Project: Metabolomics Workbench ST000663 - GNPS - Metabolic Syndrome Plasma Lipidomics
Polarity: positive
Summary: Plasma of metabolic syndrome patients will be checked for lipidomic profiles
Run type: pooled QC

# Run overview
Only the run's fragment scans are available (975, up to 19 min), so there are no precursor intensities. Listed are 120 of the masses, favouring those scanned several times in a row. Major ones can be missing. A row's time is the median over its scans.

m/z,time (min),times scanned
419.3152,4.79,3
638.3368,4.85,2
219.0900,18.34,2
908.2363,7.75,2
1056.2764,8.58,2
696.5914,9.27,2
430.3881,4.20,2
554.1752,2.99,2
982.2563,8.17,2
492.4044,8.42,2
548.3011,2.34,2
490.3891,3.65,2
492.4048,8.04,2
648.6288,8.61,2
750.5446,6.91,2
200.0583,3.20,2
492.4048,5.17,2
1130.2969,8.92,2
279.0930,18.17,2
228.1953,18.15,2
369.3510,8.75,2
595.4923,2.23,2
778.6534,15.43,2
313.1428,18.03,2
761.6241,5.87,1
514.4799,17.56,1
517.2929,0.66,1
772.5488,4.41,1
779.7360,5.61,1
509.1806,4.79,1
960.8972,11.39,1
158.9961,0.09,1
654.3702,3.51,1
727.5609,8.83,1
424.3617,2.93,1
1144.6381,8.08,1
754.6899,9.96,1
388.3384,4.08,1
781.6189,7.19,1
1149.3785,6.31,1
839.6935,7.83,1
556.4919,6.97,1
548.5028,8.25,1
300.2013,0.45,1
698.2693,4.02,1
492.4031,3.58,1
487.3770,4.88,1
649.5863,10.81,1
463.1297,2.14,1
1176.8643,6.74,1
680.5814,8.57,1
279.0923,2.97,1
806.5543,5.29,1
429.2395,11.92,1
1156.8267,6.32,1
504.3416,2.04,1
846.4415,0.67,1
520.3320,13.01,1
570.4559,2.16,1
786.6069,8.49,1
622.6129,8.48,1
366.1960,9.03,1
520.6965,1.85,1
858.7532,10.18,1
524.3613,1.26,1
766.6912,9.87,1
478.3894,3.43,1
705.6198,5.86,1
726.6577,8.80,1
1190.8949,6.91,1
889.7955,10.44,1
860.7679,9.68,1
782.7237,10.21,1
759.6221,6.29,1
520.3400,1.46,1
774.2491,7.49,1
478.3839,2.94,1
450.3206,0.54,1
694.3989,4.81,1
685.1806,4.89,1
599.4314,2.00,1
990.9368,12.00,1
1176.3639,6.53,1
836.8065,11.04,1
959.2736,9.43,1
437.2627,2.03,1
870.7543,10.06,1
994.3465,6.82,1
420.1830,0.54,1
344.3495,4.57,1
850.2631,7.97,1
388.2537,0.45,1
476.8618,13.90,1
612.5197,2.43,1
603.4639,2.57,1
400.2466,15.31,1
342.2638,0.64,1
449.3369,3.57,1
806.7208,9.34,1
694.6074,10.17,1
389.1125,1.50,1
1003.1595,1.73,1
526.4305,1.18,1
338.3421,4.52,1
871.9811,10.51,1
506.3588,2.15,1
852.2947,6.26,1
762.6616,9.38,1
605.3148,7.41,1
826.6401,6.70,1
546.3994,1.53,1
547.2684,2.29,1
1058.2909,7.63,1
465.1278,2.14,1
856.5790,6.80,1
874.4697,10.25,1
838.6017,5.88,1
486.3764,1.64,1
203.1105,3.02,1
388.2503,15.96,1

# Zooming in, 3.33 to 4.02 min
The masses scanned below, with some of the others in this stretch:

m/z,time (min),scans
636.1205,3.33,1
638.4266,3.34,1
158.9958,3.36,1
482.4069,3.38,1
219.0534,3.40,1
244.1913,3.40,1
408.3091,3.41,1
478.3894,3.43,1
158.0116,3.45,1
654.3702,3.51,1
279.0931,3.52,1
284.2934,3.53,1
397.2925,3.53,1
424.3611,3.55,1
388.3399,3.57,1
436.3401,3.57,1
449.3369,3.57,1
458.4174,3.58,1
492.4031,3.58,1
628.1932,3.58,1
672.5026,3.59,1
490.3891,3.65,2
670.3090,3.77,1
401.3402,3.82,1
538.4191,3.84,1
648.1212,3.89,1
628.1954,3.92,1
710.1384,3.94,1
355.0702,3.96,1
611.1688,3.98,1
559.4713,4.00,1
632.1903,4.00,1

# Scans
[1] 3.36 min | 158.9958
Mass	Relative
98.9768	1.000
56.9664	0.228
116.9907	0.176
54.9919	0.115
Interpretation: Likely inorganic or metal-containing ion.

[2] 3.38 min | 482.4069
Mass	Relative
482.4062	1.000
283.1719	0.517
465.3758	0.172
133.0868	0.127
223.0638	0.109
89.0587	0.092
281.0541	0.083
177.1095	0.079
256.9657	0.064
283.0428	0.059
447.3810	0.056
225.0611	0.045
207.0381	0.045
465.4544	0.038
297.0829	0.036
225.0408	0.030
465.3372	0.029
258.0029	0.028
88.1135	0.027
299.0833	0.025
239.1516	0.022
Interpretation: Composition C25H56NO7+; not identified further. A better scan would help confirm this.

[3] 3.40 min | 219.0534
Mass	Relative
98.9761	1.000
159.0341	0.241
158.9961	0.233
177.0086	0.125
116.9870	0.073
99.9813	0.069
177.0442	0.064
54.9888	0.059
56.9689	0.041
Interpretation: Likely metal adduct ion.

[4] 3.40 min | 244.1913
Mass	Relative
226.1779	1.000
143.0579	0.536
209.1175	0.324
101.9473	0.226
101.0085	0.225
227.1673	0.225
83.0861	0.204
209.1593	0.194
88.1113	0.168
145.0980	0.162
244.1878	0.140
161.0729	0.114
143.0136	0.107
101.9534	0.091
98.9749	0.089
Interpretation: Best ion formula, uncertain: C13H26NO3+.

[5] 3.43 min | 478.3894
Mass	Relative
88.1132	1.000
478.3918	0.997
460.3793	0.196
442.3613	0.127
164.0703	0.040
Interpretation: Best ion formula, uncertain: C29H52NO4+. A better scan would help confirm this.
Peaks: 88.1132: C5H14N+; 164.0703: C9H10NO2+; 460.3793: C29H50NO3+ (loss of H2O); 478.3918: C29H52NO4+ (precursor)

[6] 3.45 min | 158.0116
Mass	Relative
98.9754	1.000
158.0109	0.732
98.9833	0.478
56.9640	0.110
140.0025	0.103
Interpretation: Likely inorganic or metal-containing ion.

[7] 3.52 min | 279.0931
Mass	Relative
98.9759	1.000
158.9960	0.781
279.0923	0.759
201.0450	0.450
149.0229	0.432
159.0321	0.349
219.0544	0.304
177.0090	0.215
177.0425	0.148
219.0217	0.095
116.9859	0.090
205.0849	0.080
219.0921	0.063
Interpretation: Composition C18H16OP+; not identified further. Some main peaks are unassigned, so the spectrum may be mixed.

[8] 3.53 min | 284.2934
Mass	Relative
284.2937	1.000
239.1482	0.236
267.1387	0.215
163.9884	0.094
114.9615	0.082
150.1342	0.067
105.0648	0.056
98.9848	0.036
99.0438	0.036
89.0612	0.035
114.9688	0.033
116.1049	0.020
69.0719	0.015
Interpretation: Best ion formula, uncertain: C18H38NO+. A better scan would help confirm this.

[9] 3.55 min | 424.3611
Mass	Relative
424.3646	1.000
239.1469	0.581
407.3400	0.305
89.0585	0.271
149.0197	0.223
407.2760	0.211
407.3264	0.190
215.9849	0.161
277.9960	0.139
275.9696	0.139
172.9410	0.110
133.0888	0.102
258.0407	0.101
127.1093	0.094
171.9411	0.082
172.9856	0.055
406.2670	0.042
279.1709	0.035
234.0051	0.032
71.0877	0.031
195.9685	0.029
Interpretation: Best ion formula, uncertain: C22H50NO6+. A better scan would help confirm this.

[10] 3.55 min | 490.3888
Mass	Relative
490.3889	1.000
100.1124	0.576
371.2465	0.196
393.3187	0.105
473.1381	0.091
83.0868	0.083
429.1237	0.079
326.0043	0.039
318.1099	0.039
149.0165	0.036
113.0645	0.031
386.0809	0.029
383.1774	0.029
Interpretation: Best ion formula, uncertain: C30H52NO4+. A better scan would help confirm this.
Peaks: 100.1124: C6H14N+; 490.3889: C30H52NO4+ (precursor)

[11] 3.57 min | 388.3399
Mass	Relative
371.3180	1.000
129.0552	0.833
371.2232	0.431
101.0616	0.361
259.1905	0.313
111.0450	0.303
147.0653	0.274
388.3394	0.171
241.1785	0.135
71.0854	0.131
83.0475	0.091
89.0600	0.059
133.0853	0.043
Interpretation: Likely Di(2-ethylhexyl) adipate, CCCCC(CC)COC(=O)CCCCC(=O)OCC(CC)CCCC or a close isomer (C22H42O4, [M+NH4]+). Likely class: Fatty Acyls.
Possible structures for C22H42O4 [M+NH4]+ (probability): Di(2-ethylhexyl) adipate, CCCCC(CC)COC(=O)CCCCC(=O)OCC(CC)CCCC, p=0.42; Dioctyl adipate, CCCCCCCCOC(=O)CCCCC(=O)OCCCCCCCC, p=0.07; none of these, p=0.51
Peaks: 71.0854: C5H11+; 111.0450: C6H7O2+; 129.0552: C6H9O3+; 147.0653: C6H11O4+; 259.1905: C14H27O4+; 371.3180: C22H43O4+ (loss of NH3); 388.3394: C22H46NO4+ (precursor)

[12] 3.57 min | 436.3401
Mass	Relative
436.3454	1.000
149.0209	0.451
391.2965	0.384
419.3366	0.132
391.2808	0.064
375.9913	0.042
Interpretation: Composition C26H46NO4+; not identified further. A better scan would help confirm this.

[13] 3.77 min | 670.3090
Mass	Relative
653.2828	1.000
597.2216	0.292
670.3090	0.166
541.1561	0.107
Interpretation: Precursor loses NH3 to 653.2828. Formula candidates: C36H45N3NaO8+, score 0.36; C36H43F3N3O6+, score 0.11. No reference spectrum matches.

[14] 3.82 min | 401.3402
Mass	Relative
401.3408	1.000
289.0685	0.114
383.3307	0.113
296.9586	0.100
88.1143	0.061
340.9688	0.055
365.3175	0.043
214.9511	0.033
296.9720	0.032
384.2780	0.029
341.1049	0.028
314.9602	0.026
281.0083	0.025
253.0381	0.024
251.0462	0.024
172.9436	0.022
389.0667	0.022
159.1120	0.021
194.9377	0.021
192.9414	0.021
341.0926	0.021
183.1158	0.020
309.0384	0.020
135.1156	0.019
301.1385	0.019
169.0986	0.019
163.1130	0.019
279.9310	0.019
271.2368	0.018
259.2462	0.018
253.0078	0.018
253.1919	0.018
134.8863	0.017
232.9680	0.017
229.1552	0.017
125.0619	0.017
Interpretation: Best ion formula, uncertain: C27H45O2+.

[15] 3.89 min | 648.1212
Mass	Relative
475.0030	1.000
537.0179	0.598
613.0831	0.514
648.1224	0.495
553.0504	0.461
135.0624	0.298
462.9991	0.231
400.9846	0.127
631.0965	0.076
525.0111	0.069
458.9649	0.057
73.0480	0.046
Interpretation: Precursor loses H2O + NH3 to 613.0831. Formula: undetermined. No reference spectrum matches.

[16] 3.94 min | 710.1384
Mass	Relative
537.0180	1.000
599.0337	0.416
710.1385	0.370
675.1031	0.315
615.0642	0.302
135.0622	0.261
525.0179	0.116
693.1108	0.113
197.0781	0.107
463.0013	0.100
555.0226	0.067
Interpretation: Precursor loses NH3 to 693.1108, H2O + NH3 to 675.1031. Formula: undetermined. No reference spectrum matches.

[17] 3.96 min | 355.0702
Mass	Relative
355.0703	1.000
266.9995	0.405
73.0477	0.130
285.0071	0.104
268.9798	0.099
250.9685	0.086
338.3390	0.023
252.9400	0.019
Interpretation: Likely siloxane background ion.

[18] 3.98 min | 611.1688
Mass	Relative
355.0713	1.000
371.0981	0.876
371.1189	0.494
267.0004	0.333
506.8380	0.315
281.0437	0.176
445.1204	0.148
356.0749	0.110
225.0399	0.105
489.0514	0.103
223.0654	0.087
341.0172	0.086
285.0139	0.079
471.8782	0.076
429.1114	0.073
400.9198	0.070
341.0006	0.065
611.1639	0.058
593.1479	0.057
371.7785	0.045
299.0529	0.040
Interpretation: Likely siloxane background ion. A better scan would help confirm this.

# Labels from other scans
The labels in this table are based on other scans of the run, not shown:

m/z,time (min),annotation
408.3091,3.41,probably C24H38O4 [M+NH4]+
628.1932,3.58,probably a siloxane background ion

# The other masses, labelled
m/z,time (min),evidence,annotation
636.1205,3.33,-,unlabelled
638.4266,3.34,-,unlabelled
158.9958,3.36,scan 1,probably an inorganic or metal-containing ion
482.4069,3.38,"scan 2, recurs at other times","probably C25H56NO7+ (perhaps background, or a peak's tail)"
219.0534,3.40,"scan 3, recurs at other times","probably a metal adduct ion (perhaps background, or a peak's tail)"
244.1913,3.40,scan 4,tentatively C13H26NO3+
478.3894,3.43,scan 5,tentatively C29H52NO4+
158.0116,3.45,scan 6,probably an inorganic or metal-containing ion
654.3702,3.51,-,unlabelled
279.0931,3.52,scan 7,probably C18H16OP+ (the spectrum may be mixed)
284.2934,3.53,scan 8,tentatively C18H38NO+
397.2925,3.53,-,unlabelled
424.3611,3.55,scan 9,tentatively C22H50NO6+
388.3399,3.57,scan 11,"likely Di(2-ethylhexyl) adipate or an isomer, C22H42O4 [M+NH4]+, usually a lab contaminant"
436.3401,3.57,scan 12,probably C26H46NO4+
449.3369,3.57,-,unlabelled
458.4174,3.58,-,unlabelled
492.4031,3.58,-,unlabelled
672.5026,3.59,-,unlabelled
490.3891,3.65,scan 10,tentatively C30H52NO4+
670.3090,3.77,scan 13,unlabelled
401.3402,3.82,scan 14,tentatively C27H45O2+
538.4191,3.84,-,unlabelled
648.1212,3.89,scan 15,unlabelled
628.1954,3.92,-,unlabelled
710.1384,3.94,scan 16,unlabelled
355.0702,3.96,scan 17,probably a siloxane background ion
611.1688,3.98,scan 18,probably a siloxane background ion
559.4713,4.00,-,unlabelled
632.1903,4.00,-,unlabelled